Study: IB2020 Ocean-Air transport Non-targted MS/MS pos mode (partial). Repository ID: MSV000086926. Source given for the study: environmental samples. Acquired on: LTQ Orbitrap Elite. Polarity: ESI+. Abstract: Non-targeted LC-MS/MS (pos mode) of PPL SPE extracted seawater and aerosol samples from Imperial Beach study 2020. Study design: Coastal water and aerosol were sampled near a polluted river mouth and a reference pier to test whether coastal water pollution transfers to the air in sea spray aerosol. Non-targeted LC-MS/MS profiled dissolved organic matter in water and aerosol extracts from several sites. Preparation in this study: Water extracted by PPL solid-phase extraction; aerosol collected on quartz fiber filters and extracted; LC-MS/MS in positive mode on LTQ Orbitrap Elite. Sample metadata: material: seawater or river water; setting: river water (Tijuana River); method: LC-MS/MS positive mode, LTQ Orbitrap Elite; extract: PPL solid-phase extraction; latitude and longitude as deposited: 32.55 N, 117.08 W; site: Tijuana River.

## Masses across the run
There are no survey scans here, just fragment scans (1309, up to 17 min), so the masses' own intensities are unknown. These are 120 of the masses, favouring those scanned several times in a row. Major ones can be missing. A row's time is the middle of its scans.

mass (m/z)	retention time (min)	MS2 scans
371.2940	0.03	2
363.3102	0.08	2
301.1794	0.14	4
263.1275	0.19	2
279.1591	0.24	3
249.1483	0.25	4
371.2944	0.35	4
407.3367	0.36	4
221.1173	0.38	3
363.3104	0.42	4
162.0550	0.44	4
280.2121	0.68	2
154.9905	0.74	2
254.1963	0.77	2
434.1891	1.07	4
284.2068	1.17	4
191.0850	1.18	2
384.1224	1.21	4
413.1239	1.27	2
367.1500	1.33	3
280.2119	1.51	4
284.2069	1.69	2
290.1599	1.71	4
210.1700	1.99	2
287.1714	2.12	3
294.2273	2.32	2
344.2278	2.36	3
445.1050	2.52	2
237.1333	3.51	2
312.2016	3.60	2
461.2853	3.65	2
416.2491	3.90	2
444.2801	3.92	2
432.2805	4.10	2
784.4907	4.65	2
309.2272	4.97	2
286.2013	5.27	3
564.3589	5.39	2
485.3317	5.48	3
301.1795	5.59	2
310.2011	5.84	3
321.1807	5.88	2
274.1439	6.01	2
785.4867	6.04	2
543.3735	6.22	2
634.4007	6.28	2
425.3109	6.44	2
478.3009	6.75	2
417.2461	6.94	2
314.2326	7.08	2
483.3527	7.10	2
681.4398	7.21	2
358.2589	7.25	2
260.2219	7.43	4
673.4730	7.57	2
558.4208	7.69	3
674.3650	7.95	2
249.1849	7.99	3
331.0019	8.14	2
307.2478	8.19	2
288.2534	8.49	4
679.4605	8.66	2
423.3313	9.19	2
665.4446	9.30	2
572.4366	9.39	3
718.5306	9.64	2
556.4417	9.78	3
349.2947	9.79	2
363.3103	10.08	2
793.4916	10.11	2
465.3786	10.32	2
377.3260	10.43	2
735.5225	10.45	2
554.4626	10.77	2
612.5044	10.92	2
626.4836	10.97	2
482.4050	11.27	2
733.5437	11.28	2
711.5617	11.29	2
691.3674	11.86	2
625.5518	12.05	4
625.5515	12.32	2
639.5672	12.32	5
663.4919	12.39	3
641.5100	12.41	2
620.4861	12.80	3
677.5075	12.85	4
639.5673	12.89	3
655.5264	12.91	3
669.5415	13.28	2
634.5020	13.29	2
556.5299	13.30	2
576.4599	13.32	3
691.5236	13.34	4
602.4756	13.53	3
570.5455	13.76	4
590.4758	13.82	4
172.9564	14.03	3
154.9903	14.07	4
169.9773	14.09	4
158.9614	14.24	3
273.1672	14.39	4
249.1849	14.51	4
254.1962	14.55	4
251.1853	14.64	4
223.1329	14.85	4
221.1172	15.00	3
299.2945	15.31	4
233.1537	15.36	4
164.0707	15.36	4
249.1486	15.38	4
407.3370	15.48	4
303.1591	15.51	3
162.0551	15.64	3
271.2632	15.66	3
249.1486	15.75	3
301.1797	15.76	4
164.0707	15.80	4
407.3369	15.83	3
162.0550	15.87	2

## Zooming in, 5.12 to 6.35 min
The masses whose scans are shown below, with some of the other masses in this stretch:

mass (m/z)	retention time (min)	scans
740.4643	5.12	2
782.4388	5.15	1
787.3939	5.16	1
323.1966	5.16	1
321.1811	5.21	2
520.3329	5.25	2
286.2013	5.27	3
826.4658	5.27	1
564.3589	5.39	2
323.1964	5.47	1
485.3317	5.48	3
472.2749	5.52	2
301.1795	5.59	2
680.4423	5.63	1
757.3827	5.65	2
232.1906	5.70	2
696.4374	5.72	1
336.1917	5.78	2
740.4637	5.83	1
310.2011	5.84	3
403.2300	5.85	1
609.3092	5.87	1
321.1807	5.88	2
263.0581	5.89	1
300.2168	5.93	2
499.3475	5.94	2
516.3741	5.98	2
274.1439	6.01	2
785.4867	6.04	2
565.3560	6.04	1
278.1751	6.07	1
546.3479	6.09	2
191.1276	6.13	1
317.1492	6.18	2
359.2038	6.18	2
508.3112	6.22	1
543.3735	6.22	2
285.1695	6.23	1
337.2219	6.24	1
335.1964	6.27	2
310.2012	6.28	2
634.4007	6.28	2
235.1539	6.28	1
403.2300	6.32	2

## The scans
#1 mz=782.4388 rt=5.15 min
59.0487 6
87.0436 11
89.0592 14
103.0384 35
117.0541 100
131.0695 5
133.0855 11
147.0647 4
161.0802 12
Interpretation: [M+NH4]+ of C33H64O19; best candidate, uncertain: COC(=O)COCCOCCOCCOCCOCCOCCOCCOCCOCCOCCOCCOCCOCCOCCOCC(=O)O. Confidence 0.66. Likely class: Carboxylic acids and derivatives.
Ranked candidates for C33H64O19 [M+NH4]+:
  COC(=O)COCCOCCOCCOCCOCCOCCOCCOCCOCCOCCOCCOCCOCCOCCOCC(=O)O, p=66%
  none of these, p=34%
Assigned peaks:
  m/z 161.0802 C7H13O4+
  m/z 147.0647 C6H11O4+
  m/z 133.0855 C6H13O3+
  m/z 131.0695 C6H11O3+
  m/z 117.0541 C5H9O3+
  m/z 103.0384 C4H7O3+
  m/z 89.0592 C4H9O2+
  m/z 87.0436 C4H7O2+
  m/z 59.0487 C3H7O+

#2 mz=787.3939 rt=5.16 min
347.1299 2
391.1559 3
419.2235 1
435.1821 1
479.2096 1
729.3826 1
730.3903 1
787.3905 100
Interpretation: Appears at about the same time as scan 1, and together they fit one molecule, C33H64O19, as [M+NH4]+ there and [M+Na]+ here. [M+Na]+ of C33H64O19; best candidate, uncertain: COC(=O)COCCOCCOCCOCCOCCOCCOCCOCCOCCOCCOCCOCCOCCOCCOCC(=O)O. Confidence 0.60. Likely class: Carboxylic acids and derivatives. Another ion of the same compound would help confirm this.
Assigned peaks:
  m/z 787.3905 precursor
  m/z 729.3826 C31H62NaO17+
  m/z 435.1821 C17H32NaO11+
  m/z 419.2235 C18H36NaO9+
  m/z 391.1559 C15H28NaO10+
  m/z 347.1299 C13H24NaO9+

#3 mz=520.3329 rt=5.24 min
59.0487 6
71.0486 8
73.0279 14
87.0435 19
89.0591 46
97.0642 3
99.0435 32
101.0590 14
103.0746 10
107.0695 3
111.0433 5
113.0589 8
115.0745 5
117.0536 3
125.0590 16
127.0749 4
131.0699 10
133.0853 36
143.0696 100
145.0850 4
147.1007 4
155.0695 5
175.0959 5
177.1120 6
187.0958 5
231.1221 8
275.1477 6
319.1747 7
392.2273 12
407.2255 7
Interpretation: C22H50NO12+; most likely C22H46O12 as [M+NH4]+. No structure assigned. Confidence 0.81.
Ranked candidates for C22H46O12 [M+NH4]+:
  undecaethylene glycol, OCCOCCOCCOCCOCCOCCOCCOCCOCCOCCOCCO, p=10%
  none of these, p=90%
Assigned peaks:
  m/z 407.2255 C19H35O9+
  m/z 275.1477 C13H23O6+
  m/z 231.1221 C11H19O5+
  m/z 187.0958 C9H15O4+
  m/z 177.1120 C8H17O4+
  m/z 175.0959 C8H15O4+
  m/z 155.0695 C8H11O3+
  m/z 147.1007 C7H15O3+
  m/z 145.0850 C7H13O3+
  m/z 143.0696 C7H11O3+
  m/z 133.0853 C6H13O3+
  m/z 131.0699 C6H11O3+
  m/z 127.0749 C7H11O2+
  m/z 125.0590 C7H9O2+
  m/z 115.0745 C6H11O2+
  m/z 113.0589 C6H9O2+
  m/z 111.0433 C6H7O2+
  m/z 103.0746 C5H11O2+
  m/z 101.0590 C5H9O2+
  m/z 99.0435 C5H7O2+
  m/z 89.0591 C4H9O2+
  m/z 87.0435 C4H7O2+
  m/z 73.0279 C3H5O2+
  m/z 71.0486 C4H7O+
  m/z 59.0487 C3H7O+

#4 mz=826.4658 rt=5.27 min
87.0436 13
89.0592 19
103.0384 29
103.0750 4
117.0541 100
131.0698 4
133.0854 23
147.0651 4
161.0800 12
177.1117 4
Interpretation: [M+NH4]+ of C35H68O20; best candidate, uncertain: COC(=O)COCCOCCOCCOCCOCCOCCOCCOCCOCCOCCOCCOCCOCCOCCOCCOCC(=O)O. Confidence 0.51. Likely class: Carboxylic acids and derivatives.
Ranked candidates for C35H68O20 [M+NH4]+:
  COC(=O)COCCOCCOCCOCCOCCOCCOCCOCCOCCOCCOCCOCCOCCOCCOCCOCC(=O)O, p=51%
  none of these, p=49%
Assigned peaks:
  m/z 161.0800 C7H13O4+
  m/z 133.0854 C6H13O3+
  m/z 117.0541 C5H9O3+
  m/z 103.0750 C5H11O2+
  m/z 103.0384 C4H7O3+
  m/z 89.0592 C4H9O2+
  m/z 87.0436 C4H7O2+

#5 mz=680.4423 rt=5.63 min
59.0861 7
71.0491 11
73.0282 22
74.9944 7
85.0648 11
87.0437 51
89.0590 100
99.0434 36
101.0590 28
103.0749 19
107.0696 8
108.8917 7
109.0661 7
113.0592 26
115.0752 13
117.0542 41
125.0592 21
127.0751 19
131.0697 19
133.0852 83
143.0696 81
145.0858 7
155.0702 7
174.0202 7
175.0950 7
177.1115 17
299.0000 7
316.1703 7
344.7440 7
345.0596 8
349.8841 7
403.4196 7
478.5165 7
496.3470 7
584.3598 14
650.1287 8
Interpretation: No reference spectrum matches. Tentative formulas, best first: C34H68NO8P2+ 0.24. Fragments with one fitting formula: 143.0696 C7H11O3+, 133.0852 C6H13O3+, 131.0697 C6H11O3+, 127.0751 C7H11O2+, 125.0592 C7H9O2+, 117.0542 C5H9O3+, 115.0752 C6H11O2+, 113.0592 C6H9O2+, 107.0696 C4H11O3+, 103.0749 C5H11O2+, 101.0590 C5H9O2+, 99.0434 C5H7O2+, 89.0590 C4H9O2+, 87.0437 C4H7O2+, 85.0648 C5H9O+, 73.0282 C3H5O2+, 71.0491 C4H7O+. Often a marker: 133.0852 (polyethylene glycol unit), 89.0590 (polyethylene glycol unit); isomers are possible.

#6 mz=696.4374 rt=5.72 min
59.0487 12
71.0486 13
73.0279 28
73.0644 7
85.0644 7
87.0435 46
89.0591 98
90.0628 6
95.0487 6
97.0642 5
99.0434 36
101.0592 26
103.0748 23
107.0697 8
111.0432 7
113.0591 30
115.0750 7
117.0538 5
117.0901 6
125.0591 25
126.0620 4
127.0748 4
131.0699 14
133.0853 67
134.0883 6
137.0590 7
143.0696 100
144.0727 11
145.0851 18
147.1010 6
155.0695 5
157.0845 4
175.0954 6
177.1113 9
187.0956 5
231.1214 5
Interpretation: [M+NH4]+ of C30H62O16; a weak lead is HO-PEG15-OH, OCCOCCOCCOCCOCCOCCOCCOCCOCCOCCOCCOCCOCCOCCOCCO or something close to it. The call may need more than this one scan. Confidence 0.55.
Ranked candidates for C30H62O16 [M+NH4]+:
  HO-PEG15-OH, OCCOCCOCCOCCOCCOCCOCCOCCOCCOCCOCCOCCOCCOCCOCCO, p=27%
  none of these, p=73%
Assigned peaks:
  m/z 231.1214 C11H19O5+
  m/z 187.0956 C9H15O4+
  m/z 177.1113 C8H17O4+
  m/z 175.0954 C8H15O4+
  m/z 157.0845 C8H13O3+
  m/z 155.0695 C8H11O3+
  m/z 147.1010 C7H15O3+
  m/z 145.0851 C7H13O3+
  m/z 143.0696 C7H11O3+
  m/z 137.0590 C8H9O2+
  m/z 133.0853 C6H13O3+
  m/z 131.0699 C6H11O3+
  m/z 127.0748 C7H11O2+
  m/z 125.0591 C7H9O2+
  m/z 117.0901 C6H13O2+
  m/z 117.0538 C5H9O3+
  m/z 115.0750 C6H11O2+
  m/z 113.0591 C6H9O2+
  m/z 111.0432 C6H7O2+
  m/z 107.0697 C4H11O3+
  m/z 103.0748 C5H11O2+
  m/z 101.0592 C5H9O2+
  m/z 99.0434 C5H7O2+
  m/z 97.0642 C6H9O+
  m/z 95.0487 C6H7O+
  m/z 89.0591 C4H9O2+
  m/z 87.0435 C4H7O2+
  m/z 85.0644 C5H9O+
  m/z 73.0644 C4H9O+
  m/z 73.0279 C3H5O2+
  m/z 71.0486 C4H7O+
  m/z 59.0487 C3H7O+

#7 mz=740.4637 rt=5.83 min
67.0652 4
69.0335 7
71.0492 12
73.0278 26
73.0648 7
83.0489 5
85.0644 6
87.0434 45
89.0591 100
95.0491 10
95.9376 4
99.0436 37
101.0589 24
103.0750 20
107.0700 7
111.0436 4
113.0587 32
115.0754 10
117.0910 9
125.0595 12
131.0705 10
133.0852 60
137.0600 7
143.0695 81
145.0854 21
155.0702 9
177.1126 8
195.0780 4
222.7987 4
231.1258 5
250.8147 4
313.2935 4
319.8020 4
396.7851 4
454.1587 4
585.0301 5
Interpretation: [M+NH4]+ of C32H66O17; a weak lead is HO-PEG16-OH, OCCOCCOCCOCCOCCOCCOCCOCCOCCOCCOCCOCCOCCOCCOCCOCCO or something close to it. The call may need more than this one scan. Confidence 0.50.
Ranked candidates for C32H66O17 [M+NH4]+:
  HO-PEG16-OH, OCCOCCOCCOCCOCCOCCOCCOCCOCCOCCOCCOCCOCCOCCOCCOCCO, p=32%
  none of these, p=68%
Assigned peaks:
  m/z 155.0702 C8H11O3+
  m/z 145.0854 C7H13O3+
  m/z 143.0695 C7H11O3+
  m/z 137.0600 C8H9O2+
  m/z 133.0852 C6H13O3+
  m/z 131.0705 C6H11O3+
  m/z 125.0595 C7H9O2+
  m/z 117.0910 C6H13O2+
  m/z 115.0754 C6H11O2+
  m/z 113.0587 C6H9O2+
  m/z 111.0436 C6H7O2+
  m/z 107.0700 C4H11O3+
  m/z 103.0750 C5H11O2+
  m/z 101.0589 C5H9O2+
  m/z 99.0436 C5H7O2+
  m/z 95.0491 C6H7O+
  m/z 89.0591 C4H9O2+
  m/z 87.0434 C4H7O2+
  m/z 85.0644 C5H9O+
  m/z 83.0489 C5H7O+
  m/z 73.0648 C4H9O+
  m/z 73.0278 C3H5O2+
  m/z 71.0492 C4H7O+
  m/z 69.0335 C4H5O+

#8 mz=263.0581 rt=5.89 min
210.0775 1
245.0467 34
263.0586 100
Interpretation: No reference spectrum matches. Tentative formulas, best first: C13H12ClN2O2+ 0.85; C10H15O6S+ 0.08. If right, neutral C13H11ClN2O2, [M+H]+. Mass differences fit H2O to 245.0467.

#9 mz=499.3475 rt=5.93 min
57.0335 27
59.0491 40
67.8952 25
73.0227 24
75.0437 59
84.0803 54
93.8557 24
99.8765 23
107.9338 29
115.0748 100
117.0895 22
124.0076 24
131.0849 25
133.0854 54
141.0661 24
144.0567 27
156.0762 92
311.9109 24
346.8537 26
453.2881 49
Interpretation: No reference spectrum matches. No confident formula. Fragments with one fitting formula: 156.0762 C6H10N3O2+, 133.0854 C6H13O3+, 131.0849 C10H11+, 115.0748 C6H11O2+, 84.0803 C5H10N+, 75.0437 C3H7O2+, 59.0491 C3H7O+, 57.0335 C3H5O+. Often a marker: 133.0854 (polyethylene glycol unit), 84.0803 (lysine or pipecolate immonium); isomers are possible.

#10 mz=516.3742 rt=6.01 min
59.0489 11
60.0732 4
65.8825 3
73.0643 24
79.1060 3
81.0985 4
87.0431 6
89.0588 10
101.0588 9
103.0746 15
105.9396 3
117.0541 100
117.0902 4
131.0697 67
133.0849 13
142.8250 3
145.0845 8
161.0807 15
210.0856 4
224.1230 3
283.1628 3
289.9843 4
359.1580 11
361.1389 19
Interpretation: C24H54NO10+; most likely C24H50O10 as [M+NH4]+. No structure assigned. Confidence 0.84. Likely class: Organooxygen compounds.
Assigned peaks:
  m/z 161.0807 C7H13O4+
  m/z 145.0845 C7H13O3+
  m/z 133.0849 C6H13O3+
  m/z 131.0697 C6H11O3+
  m/z 117.0541 C5H9O3+
  m/z 103.0746 C5H11O2+
  m/z 101.0588 C5H9O2+
  m/z 89.0588 C4H9O2+
  m/z 87.0431 C4H7O2+
  m/z 73.0643 C4H9O+
  m/z 59.0489 C3H7O+

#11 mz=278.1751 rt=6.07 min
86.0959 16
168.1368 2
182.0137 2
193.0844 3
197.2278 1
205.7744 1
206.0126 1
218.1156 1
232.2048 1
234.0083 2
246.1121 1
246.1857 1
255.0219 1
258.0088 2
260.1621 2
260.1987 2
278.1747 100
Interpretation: Ion formula probably C16H24NO3+. Confidence 0.73.
Assigned peaks:
  m/z 278.1747 precursor
  m/z 193.0844 C11H13O3+
  m/z 168.1368 C10H18NO+
  m/z 86.0959 C5H12N+

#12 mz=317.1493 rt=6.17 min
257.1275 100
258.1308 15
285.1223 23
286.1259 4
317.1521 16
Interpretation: C17H21N2O4+; most likely C17H20N2O4 as [M+H]+. No structure assigned. Confidence 0.88.
Assigned peaks:
  m/z 285.1223 C16H17N2O3+
  m/z 257.1275 C15H17N2O2+

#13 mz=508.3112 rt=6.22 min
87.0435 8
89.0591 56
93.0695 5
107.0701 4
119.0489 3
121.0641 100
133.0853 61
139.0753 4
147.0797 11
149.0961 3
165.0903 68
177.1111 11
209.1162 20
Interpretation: Likely OCCOCCOCCOCCOCCOCCOCCOCCOCCOc1ccccc1 (C24H42O10, [M+NH4]+). Confidence 0.76. Likely class: Phenol ethers.
Ranked candidates for C24H42O10 [M+NH4]+:
  OCCOCCOCCOCCOCCOCCOCCOCCOCCOc1ccccc1, p=76%
  none of these, p=24%
Assigned peaks:
  m/z 209.1162 C12H17O3+
  m/z 177.1111 C8H17O4+
  m/z 165.0903 C10H13O2+
  m/z 147.0797 C10H11O+
  m/z 139.0753 C8H11O2+
  m/z 133.0853 C6H13O3+
  m/z 121.0641 C8H9O+
  m/z 107.0701 C4H11O3+
  m/z 93.0695 C7H9+
  m/z 89.0591 C4H9O2+
  m/z 87.0435 C4H7O2+

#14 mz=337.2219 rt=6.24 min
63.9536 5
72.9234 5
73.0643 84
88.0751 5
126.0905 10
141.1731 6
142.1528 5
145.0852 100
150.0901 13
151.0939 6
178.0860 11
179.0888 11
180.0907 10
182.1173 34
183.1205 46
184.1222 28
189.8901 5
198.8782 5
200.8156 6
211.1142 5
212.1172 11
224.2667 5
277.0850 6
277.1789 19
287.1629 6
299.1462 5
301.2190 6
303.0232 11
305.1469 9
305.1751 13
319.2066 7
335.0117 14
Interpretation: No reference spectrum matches. No confident formula. Fragments with one fitting formula: 145.0852 C7H13O3+, 126.0905 C7H12NO+, 73.0643 C4H9O+.

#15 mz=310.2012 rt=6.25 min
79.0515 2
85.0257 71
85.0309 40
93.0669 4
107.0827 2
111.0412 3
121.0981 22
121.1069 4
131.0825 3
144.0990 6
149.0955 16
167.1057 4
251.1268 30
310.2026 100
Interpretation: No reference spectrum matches. No confident formula. Mass differences fit C3H9N to 251.1268. Fragments with one fitting formula: 149.0955 C10H13O+.

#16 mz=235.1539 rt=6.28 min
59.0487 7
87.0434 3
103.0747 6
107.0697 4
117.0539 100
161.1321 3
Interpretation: [M+H]+ of C11H22O5; a weak lead is methyl 2-[2-(2-butoxyethoxy)ethoxy]acetate, CCCCOCCOCCOCC(=O)OC or something close to it. Confidence 0.51.
Ranked candidates for C11H22O5 [M+H]+:
  methyl 2-[2-(2-butoxyethoxy)ethoxy]acetate, CCCCOCCOCCOCC(=O)OC, p=38%
  none of these, p=62%
Assigned peaks:
  m/z 117.0539 C5H9O3+
  m/z 107.0697 C4H11O3+
  m/z 103.0747 C5H11O2+
  m/z 59.0487 C3H7O+

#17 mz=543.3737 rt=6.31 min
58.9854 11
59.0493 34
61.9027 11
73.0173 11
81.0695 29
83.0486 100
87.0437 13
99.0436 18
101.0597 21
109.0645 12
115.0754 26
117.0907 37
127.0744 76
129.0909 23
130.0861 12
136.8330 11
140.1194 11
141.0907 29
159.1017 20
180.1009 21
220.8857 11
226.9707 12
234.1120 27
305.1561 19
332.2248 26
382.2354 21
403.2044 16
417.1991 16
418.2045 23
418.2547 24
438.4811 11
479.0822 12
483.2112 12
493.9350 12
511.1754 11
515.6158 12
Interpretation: C26H55O11+; most likely C26H54O11 as [M+H]+. No structure assigned. This scan alone may not settle the call. Confidence 0.71.
Assigned peaks:
  m/z 159.1017 C8H15O3+
  m/z 141.0907 C8H13O2+
  m/z 129.0909 C7H13O2+
  m/z 127.0744 C7H11O2+
  m/z 117.0907 C6H13O2+
  m/z 115.0754 C6H11O2+
  m/z 109.0645 C7H9O+
  m/z 101.0597 C5H9O2+
  m/z 99.0436 C5H7O2+
  m/z 87.0437 C4H7O2+
  m/z 83.0486 C5H7O+
  m/z 81.0695 C6H9+
  m/z 59.0493 C3H7O+

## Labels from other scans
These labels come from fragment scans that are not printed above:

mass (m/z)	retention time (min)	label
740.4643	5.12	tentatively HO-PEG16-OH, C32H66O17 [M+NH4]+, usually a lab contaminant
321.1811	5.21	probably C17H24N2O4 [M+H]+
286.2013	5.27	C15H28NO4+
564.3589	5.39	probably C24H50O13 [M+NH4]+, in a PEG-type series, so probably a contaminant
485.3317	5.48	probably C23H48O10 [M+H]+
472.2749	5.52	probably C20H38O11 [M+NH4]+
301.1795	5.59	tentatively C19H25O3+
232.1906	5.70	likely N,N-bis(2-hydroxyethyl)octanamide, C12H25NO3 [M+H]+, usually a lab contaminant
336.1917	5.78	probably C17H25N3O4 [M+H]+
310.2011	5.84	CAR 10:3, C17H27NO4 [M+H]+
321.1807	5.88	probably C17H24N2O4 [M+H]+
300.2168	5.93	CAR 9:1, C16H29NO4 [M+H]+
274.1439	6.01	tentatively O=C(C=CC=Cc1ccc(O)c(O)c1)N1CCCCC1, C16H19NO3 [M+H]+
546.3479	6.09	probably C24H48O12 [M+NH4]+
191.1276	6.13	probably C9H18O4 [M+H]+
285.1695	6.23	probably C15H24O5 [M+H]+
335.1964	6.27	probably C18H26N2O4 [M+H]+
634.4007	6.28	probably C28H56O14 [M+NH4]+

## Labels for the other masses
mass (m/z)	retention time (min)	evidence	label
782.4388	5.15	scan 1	tentatively COC(=O)COCCOCCOCCOCCOCCOCCOCCOCCOCCOCCOCCOCCOCCOCCOCC(=O)O, C33H64O19 [M+NH4]+, usually a lab contaminant
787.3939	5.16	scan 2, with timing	probably [M+Na]+ of the molecule that gives 782.4388 (C33H64O19), usually a lab contaminant
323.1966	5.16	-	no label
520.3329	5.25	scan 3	probably C22H46O12 [M+NH4]+, in a PEG-type series, so probably a contaminant
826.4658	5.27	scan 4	tentatively COC(=O)COCCOCCOCCOCCOCCOCCOCCOCCOCCOCCOCCOCCOCCOCCOCCOCC(=O)O, C35H68O20 [M+NH4]+, usually a lab contaminant
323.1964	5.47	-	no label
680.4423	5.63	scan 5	no label
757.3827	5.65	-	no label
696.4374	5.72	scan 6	tentatively HO-PEG15-OH or an isomer, C30H62O16 [M+NH4]+, usually a lab contaminant
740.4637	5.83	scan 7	tentatively HO-PEG16-OH or an isomer, C32H66O17 [M+NH4]+, usually a lab contaminant
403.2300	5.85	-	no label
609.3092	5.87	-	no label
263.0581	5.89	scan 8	no label
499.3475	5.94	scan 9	no label
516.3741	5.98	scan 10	probably C24H50O10 [M+NH4]+
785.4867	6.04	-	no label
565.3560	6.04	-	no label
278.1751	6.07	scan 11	tentatively C16H24NO3+
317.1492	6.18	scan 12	probably C17H20N2O4 [M+H]+
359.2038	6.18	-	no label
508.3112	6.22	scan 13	likely OCCOCCOCCOCCOCCOCCOCCOCCOCCOc1ccccc1, C24H42O10 [M+NH4]+, usually a lab contaminant
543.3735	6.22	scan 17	probably C26H54O11 [M+H]+
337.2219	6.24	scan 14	no label
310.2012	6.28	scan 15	no label
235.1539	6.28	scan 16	tentatively methyl 2-[2-(2-butoxyethoxy)ethoxy]acetate or an isomer, C11H22O5 [M+H]+, usually a lab contaminant
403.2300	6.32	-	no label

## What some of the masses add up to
- At 5.15 min, 2 masses probably come from one molecule, tentatively COC(=O)COCCOCCOCCOCCOCCOCCOCCOCCOCCOCCOCCOCCOCCOCCOCC(=O)O (C33H64O19), usually a lab contaminant: 782.4388 [M+NH4]+ and 787.3939 [M+Na]+.